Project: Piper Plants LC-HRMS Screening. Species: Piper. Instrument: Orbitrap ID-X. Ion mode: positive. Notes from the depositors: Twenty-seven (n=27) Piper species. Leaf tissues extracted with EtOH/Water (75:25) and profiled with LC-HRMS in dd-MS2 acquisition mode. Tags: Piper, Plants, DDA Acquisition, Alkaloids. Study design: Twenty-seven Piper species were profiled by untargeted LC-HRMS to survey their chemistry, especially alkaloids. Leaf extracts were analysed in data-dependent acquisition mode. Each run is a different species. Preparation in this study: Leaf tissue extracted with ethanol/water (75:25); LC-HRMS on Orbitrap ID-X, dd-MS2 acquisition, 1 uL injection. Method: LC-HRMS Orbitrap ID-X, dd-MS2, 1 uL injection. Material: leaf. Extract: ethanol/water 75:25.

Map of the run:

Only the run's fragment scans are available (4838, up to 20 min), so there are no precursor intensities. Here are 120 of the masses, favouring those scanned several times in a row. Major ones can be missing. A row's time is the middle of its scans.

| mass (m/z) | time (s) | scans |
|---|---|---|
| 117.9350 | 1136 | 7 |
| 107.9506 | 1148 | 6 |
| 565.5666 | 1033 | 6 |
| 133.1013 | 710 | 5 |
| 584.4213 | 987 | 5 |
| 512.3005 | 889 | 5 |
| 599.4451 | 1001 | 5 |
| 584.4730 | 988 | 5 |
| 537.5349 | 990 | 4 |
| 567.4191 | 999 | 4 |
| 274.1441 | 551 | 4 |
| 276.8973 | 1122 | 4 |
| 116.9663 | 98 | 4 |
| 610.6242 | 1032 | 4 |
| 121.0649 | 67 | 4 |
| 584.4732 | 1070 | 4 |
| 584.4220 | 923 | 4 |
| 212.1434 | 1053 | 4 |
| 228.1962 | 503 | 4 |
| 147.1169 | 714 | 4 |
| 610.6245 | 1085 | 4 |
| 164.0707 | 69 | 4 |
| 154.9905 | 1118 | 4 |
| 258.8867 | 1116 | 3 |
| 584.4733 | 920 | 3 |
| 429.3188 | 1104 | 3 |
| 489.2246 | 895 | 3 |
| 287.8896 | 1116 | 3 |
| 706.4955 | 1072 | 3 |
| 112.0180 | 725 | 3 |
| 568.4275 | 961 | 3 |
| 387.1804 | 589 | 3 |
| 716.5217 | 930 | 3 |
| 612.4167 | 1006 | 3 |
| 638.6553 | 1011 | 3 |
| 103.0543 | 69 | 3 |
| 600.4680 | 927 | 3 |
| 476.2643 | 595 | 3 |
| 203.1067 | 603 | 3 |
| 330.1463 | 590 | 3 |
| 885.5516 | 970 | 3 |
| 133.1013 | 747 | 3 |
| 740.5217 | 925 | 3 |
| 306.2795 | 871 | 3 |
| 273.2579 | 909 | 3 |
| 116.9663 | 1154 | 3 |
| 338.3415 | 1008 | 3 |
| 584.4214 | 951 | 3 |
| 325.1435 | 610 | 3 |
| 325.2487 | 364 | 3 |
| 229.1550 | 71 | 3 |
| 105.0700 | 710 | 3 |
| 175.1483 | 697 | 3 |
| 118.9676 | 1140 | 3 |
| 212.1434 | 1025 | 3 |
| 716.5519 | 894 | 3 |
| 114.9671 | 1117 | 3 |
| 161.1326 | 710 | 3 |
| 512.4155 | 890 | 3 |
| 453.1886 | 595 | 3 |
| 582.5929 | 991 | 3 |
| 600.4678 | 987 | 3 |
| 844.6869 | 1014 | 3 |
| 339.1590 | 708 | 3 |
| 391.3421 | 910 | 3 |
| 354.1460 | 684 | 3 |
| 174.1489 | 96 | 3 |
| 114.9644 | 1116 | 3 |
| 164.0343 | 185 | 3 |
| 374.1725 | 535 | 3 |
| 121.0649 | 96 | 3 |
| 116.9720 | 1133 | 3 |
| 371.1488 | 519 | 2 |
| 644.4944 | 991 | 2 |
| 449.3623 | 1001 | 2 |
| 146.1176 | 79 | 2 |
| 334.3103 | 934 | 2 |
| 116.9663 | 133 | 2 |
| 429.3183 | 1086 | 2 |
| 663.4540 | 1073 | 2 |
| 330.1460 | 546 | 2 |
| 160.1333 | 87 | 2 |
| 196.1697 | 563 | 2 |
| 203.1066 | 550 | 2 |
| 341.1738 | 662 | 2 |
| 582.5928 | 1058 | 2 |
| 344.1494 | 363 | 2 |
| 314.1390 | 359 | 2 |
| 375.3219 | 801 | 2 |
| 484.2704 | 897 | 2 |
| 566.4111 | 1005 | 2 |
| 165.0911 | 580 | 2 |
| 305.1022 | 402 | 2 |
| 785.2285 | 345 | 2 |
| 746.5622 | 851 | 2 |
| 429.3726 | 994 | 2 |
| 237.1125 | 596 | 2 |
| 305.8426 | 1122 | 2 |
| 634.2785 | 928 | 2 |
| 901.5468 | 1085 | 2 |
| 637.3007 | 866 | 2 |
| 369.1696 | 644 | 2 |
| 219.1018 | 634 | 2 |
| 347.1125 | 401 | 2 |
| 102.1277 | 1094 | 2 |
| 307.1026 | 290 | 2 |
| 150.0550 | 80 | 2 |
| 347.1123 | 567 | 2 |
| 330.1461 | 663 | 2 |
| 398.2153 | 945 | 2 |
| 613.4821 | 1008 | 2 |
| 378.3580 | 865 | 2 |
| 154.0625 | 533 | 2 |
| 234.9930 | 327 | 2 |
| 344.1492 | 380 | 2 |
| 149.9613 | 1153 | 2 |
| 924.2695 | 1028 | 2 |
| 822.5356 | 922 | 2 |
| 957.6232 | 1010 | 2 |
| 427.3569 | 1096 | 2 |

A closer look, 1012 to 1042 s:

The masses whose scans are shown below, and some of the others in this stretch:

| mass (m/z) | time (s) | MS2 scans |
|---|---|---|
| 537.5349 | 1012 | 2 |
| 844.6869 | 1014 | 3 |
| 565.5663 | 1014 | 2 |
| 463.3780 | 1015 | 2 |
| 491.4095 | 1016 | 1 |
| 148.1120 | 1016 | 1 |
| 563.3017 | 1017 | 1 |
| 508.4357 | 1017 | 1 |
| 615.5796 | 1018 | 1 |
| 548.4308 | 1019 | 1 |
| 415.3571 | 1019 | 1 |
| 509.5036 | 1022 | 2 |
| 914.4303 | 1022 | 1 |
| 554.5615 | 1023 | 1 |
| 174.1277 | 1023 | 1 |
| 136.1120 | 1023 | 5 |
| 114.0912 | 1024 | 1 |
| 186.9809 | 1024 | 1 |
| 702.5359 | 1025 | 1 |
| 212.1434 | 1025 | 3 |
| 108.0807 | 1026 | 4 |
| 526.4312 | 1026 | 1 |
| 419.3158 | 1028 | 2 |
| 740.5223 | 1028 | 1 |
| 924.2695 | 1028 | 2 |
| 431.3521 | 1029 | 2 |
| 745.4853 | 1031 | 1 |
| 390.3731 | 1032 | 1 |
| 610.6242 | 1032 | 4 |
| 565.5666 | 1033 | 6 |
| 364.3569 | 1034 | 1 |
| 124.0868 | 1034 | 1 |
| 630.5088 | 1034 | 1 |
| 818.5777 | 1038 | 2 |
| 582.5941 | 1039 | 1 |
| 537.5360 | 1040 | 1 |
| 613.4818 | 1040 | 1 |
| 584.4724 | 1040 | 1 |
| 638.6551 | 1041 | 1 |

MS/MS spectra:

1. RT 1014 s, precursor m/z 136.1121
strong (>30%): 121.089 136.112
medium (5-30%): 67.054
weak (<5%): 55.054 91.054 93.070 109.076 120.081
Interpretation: The ion is C9H14N+. Estimated probability 1.00.
Peaks:
- m/z 55.054 C4H7+
- m/z 67.054 C5H7+
- m/z 91.054 C7H7+
- m/z 93.070 C7H9+
- m/z 120.081 C8H10N+
- m/z 121.089 C8H11N+•
- m/z 136.112 C9H14N+ (precursor)

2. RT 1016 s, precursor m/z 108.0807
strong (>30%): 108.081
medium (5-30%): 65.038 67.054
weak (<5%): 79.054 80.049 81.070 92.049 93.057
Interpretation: The ion is C7H10N+. Estimated probability 1.00. Likely class: Pyridines and derivatives.
Peaks:
- m/z 65.038 C5H5+
- m/z 67.054 C5H7+
- m/z 79.054 C6H7+
- m/z 80.049 C5H6N+
- m/z 81.070 C6H9+
- m/z 92.049 C6H6N+
- m/z 93.057 C6H7N+•
- m/z 108.081 C7H10N+ (precursor)

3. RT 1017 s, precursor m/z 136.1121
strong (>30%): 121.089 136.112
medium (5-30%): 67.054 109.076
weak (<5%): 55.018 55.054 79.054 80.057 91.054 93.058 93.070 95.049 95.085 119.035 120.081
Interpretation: The ion is C9H14N+. Estimated probability 1.00.
Peaks:
- m/z 55.054 C4H7+
- m/z 67.054 C5H7+
- m/z 79.054 C6H7+
- m/z 91.054 C7H7+
- m/z 120.081 C8H10N+
- m/z 121.089 C8H11N+•
- m/z 136.112 C9H14N+ (precursor)

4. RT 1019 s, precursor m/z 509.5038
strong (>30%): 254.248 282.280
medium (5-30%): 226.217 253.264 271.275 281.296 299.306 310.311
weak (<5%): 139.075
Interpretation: Ion C32H65N2O2+, likely [M+H]+ of C32H64N2O2; structure open. Estimated probability 0.94. Likely class: Fatty Acyls.
Peaks:
- m/z 226.217 C14H28NO+
- m/z 253.264 C16H33N2+
- m/z 254.248 C16H32NO+
- m/z 271.275 C16H35N2O+
- m/z 310.311 C20H40NO+
Candidates for C32H64N2O2 [M+H]+, with the chance of each:
- N-[2-(tetradecanoylamino)ethyl]hexadecanamide, CCCCCCCCCCCCCCCC(=O)NCCNC(=O)CCCCCCCCCCCCC: 50%
- other: 50%

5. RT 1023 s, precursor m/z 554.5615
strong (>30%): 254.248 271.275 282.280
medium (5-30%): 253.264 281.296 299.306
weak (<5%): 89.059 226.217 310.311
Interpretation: Ion formula probably C34H72N3O2+. This ion alone may not settle the call.

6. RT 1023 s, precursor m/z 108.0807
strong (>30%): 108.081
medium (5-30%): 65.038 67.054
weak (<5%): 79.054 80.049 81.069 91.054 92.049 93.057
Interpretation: The ion is C7H10N+. Estimated probability 1.00. Likely class: Pyridines and derivatives.
Peaks:
- m/z 65.038 C5H5+
- m/z 67.054 C5H7+
- m/z 79.054 C6H7+
- m/z 80.049 C5H6N+
- m/z 92.049 C6H6N+
- m/z 93.057 C6H7N+•
- m/z 108.081 C7H10N+ (precursor)

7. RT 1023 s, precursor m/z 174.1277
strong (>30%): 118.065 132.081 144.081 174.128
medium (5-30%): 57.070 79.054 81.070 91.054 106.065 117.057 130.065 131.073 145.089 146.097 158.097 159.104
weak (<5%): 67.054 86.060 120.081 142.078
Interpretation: 2,2,4-Trimethyl-1,2-dihydroquinoline, C12H15N, [M+H]+, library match (level 2). SMILES CC1=CC(C)(C)Nc2ccccc21.
Peaks:
- m/z 57.070 C4H9+
- m/z 79.054 C6H7+
- m/z 91.054 C7H7+
- m/z 106.065 C7H8N+
- m/z 117.057 C8H7N+•
- m/z 118.065 C8H8N+
- m/z 120.081 C8H10N+
- m/z 130.065 C9H8N+
- m/z 131.073 C9H9N+•
- m/z 132.081 C9H10N+
- m/z 144.081 C10H10N+
- m/z 145.089 C10H11N+•
- m/z 146.097 C10H12N+
- m/z 158.097 C11H12N+
- m/z 159.104 C11H13N+•
- m/z 174.128 C12H16N+ (precursor)

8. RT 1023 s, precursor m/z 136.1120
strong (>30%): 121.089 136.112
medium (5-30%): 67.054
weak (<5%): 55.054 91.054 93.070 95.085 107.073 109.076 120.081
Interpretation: The ion is C9H14N+. Estimated probability 1.00.
Peaks:
- m/z 55.054 C4H7+
- m/z 67.054 C5H7+
- m/z 91.054 C7H7+
- m/z 120.081 C8H10N+
- m/z 121.089 C8H11N+•
- m/z 136.112 C9H14N+ (precursor)

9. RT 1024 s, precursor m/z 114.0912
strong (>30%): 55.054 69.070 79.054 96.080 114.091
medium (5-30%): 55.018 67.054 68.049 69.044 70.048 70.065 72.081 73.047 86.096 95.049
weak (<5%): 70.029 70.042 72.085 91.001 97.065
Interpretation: The ion is C6H12NO+. Estimated probability 1.00.
Peaks:
- m/z 55.018 C3H3O+
- m/z 55.054 C4H7+
- m/z 67.054 C5H7+
- m/z 68.049 C4H6N+
- m/z 69.070 C5H9+
- m/z 70.029 C3H4NO+
- m/z 70.065 C4H8N+
- m/z 72.081 C4H10N+
- m/z 79.054 C6H7+
- m/z 86.096 C5H12N+
- m/z 96.080 C6H10N+
- m/z 97.065 C6H9O+
- m/z 114.091 C6H12NO+ (precursor)

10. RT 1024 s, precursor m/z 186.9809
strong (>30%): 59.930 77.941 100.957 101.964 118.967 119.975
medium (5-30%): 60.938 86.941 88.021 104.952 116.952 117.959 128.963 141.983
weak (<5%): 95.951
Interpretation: Reads as inorganic or metal-containing ion. Estimated probability 0.80.

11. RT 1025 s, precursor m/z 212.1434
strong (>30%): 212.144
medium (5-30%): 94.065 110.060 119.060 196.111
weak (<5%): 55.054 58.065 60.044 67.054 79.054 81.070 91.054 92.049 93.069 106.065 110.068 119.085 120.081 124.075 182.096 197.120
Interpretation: Ion formula probably C15H18N+. Estimated probability 0.70.
Peaks:
- m/z 55.054 C4H7+
- m/z 58.065 C3H8N+
- m/z 67.054 C5H7+
- m/z 79.054 C6H7+
- m/z 81.070 C6H9+
- m/z 91.054 C7H7+
- m/z 92.049 C6H6N+
- m/z 93.069 C7H9+
- m/z 94.065 C6H8N+
- m/z 106.065 C7H8N+
- m/z 119.085 C9H11+
- m/z 120.081 C8H10N+
- m/z 182.096 C13H12N+
- m/z 196.111 C14H14N+
- m/z 197.120 C14H15N+•
- m/z 212.144 C15H18N+ (precursor)

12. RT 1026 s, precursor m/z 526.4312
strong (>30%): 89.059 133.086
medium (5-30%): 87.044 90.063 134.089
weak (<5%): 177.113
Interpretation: Ion C27H60NO8+, likely [M+NH4]+ of C27H56O8; structure open. Estimated probability 0.89. Likely class: Organooxygen compounds.
Peaks:
- m/z 87.044 C4H7O2+
Candidates for C27H56O8 [M+NH4]+, with the chance of each:
- CCCCCCCCCCCCCOCCOCCOCCOCCOCCOCCOCCO: 18%
- CCCCCCCCCCCC(C)OCCOCCOCCOCCOCCOCCOCCO (in silico): 6%
- other: 76%

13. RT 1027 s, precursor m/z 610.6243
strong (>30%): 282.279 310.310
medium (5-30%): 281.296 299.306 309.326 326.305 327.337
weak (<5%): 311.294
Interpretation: Ion formula probably C38H80N3O2+. This ion alone may not settle the call. Estimated probability 0.58.
Peaks:
- m/z 281.296 C18H37N2+
- m/z 282.279 C18H36NO+
- m/z 299.306 C18H39N2O+
- m/z 309.326 C20H41N2+
- m/z 310.310 C20H40NO+
- m/z 311.294 C20H39O2+
- m/z 326.305 C20H40NO2+
- m/z 327.337 C20H43N2O+

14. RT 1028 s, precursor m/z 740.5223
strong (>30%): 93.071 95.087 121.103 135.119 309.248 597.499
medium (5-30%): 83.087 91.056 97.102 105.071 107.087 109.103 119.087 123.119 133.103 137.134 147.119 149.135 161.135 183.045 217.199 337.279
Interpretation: The ion is C41H75NO8P+.

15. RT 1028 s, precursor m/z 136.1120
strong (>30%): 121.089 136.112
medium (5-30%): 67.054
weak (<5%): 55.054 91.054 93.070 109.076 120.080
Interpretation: The ion is C9H14N+. Estimated probability 1.00.
Peaks:
- m/z 55.054 C4H7+
- m/z 67.054 C5H7+
- m/z 91.054 C7H7+
- m/z 120.080 C8H10N+
- m/z 121.089 C8H11N+•
- m/z 136.112 C9H14N+ (precursor)

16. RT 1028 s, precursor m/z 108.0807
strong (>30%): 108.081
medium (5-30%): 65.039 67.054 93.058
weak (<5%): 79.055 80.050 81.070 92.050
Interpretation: The ion is C7H10N+. Estimated probability 1.00. Likely class: Pyridines and derivatives.
Peaks:
- m/z 65.039 C5H5+
- m/z 67.054 C5H7+
- m/z 79.055 C6H7+
- m/z 80.050 C5H6N+
- m/z 92.050 C6H6N+
- m/z 93.058 C6H7N+•
- m/z 108.081 C7H10N+ (precursor)

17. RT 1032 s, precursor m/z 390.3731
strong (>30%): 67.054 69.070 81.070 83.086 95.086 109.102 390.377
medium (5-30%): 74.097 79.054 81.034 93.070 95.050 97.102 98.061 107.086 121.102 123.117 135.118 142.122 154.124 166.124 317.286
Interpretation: Tentative formulas, best first: C26H48NO+, score 0.87. If right, neutral C26H47NO, [M+H]+. Assuming C26H48NO+: peaks explained: 142.122 C8H16NO+, 123.117 C9H15+, 121.102 C9H13+, 109.102 C8H13+, 107.086 C8H11+, 98.061 C5H8NO+, 97.102 C7H13+, 95.086 C7H11+, 95.050 C6H7O+, 93.070 C7H9+, 83.086 C6H11+, 81.070 C6H9+, 81.034 C5H5O+, 79.054 C6H7+, 74.097 C4H12N+, 69.070 C5H9+, 67.054 C5H7+. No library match.

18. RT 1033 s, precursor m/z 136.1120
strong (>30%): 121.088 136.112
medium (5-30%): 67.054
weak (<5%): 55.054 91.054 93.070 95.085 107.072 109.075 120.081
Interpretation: The ion is C9H14N+. Estimated probability 1.00.
Peaks:
- m/z 55.054 C4H7+
- m/z 67.054 C5H7+
- m/z 91.054 C7H7+
- m/z 93.070 C7H9+
- m/z 120.081 C8H10N+
- m/z 121.088 C8H11N+•
- m/z 136.112 C9H14N+ (precursor)

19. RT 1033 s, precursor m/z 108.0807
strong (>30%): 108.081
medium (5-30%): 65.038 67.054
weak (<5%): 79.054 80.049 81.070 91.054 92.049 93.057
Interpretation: The ion is C7H10N+. Estimated probability 1.00.
Peaks:
- m/z 65.038 C5H5+
- m/z 67.054 C5H7+
- m/z 79.054 C6H7+
- m/z 80.049 C5H6N+
- m/z 92.049 C6H6N+
- m/z 93.057 C6H7N+•
- m/z 108.081 C7H10N+ (precursor)

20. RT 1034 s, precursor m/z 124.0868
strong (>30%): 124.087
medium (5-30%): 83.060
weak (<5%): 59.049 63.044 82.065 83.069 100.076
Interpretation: The ion is C6H10N3+. Estimated probability 1.00.
Peaks:
- m/z 82.065 C5H8N+
- m/z 83.060 C4H7N2+
- m/z 124.087 C6H10N3+ (precursor)

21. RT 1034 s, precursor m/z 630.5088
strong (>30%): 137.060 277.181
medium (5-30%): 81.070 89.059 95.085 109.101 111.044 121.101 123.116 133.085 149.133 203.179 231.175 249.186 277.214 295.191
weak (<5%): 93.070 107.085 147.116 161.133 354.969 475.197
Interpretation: By mass alone: 149.133 C11H17+, 137.060 C8H9O2+, 123.116 C9H15+, 121.101 C9H13+, 111.044 C6H7O2+, 109.101 C8H13+, 95.085 C7H11+, 89.059 C4H9O2+, 81.070 C6H9+. Formula: undetermined. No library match.

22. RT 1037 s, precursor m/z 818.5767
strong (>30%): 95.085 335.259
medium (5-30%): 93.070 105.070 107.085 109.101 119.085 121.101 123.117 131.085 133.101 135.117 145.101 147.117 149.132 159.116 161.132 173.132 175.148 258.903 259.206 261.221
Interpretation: By mass alone: 173.132 C13H17+, 161.132 C12H17+, 159.116 C12H15+, 149.132 C11H17+, 147.117 C11H15+, 145.101 C11H13+, 135.117 C10H15+, 133.101 C10H13+, 131.085 C10H11+, 123.117 C9H15+, 121.101 C9H13+, 119.085 C9H11+, 109.101 C8H13+, 107.085 C8H11+, 105.070 C8H9+, 95.085 C7H11+, 93.070 C7H9+. Formula: undetermined. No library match.

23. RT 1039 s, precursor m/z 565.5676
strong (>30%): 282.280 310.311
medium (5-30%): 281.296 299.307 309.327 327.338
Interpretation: The ion is C36H73N2O2+.

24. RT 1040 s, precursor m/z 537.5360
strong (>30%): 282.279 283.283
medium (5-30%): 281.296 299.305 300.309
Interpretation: The ion is C34H69N2O2+. Estimated probability 0.98. Likely class: Fatty Acyls. A better scan would help confirm this.
Peaks:
- m/z 281.296 C18H37N2+
- m/z 282.279 C18H36NO+
- m/z 299.305 C18H39N2O+

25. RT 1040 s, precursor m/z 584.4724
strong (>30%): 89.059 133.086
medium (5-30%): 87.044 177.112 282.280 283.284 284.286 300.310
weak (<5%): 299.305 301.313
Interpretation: Tentatively CCCCCCCCCCCCCCOCCOCCOCCOCCOCCOCCOCCOCCO or a related isomer (C30H62O9, [M+NH4]+). Estimated probability 0.58.
Peaks:
- m/z 87.044 C4H7O2+
- m/z 89.059 C4H9O2+
- m/z 133.086 C6H13O3+
- m/z 177.112 C8H17O4+
- m/z 282.280 C18H36NO+

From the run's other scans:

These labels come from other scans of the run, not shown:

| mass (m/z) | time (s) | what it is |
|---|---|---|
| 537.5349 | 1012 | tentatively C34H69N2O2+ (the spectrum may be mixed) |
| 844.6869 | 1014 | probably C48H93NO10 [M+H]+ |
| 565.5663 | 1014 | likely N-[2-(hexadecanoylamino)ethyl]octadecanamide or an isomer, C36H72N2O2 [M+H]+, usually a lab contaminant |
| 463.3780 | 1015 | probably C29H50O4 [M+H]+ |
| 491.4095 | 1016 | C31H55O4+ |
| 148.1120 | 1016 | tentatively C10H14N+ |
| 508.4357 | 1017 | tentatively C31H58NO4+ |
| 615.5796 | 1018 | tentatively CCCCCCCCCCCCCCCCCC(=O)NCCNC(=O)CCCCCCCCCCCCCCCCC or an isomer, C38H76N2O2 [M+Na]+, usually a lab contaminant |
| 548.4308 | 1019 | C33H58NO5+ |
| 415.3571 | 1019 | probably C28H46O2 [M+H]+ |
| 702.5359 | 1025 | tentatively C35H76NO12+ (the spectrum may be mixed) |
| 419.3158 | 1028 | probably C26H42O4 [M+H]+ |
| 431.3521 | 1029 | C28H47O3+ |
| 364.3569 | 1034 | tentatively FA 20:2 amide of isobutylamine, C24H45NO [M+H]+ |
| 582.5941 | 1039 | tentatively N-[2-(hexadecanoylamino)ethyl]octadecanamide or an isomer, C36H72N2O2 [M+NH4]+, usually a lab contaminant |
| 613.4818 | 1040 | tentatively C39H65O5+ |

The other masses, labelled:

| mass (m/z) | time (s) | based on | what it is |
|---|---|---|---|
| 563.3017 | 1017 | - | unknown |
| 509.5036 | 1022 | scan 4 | probably C32H64N2O2 [M+H]+ |
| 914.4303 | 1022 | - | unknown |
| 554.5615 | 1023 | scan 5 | tentatively C34H72N3O2+ |
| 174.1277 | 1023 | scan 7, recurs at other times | putatively 2,2,4-Trimethyl-1,2-dihydroquinoline, C12H15N [M+H]+, usually a lab contaminant (perhaps background, or a peak's tail) |
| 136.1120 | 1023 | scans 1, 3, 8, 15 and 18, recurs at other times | C9H14N+ (perhaps background, or a peak's tail) |
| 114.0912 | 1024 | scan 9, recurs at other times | C6H12NO+ (perhaps background, or a peak's tail) |
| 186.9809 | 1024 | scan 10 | probably an inorganic or metal-containing ion |
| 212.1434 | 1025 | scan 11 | tentatively C15H18N+ |
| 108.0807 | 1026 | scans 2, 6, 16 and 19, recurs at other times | C7H10N+ (perhaps background, or a peak's tail) |
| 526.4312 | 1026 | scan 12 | probably C27H56O8 [M+NH4]+ |
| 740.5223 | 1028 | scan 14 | probably C41H75NO8P+ |
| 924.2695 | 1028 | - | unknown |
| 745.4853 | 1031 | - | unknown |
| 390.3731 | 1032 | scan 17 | unknown |
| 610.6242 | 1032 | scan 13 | tentatively C38H80N3O2+ |
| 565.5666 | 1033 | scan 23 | probably C36H73N2O2+ |
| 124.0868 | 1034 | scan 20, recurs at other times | C6H10N3+ (perhaps background, or a peak's tail) |
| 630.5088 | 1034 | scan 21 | unknown |
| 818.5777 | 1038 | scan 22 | unknown |
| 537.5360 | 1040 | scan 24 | probably C34H69N2O2+ |
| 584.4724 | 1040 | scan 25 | tentatively CCCCCCCCCCCCCCOCCOCCOCCOCCOCCOCCOCCOCCO or an isomer, C30H62O9 [M+NH4]+, usually a lab contaminant |
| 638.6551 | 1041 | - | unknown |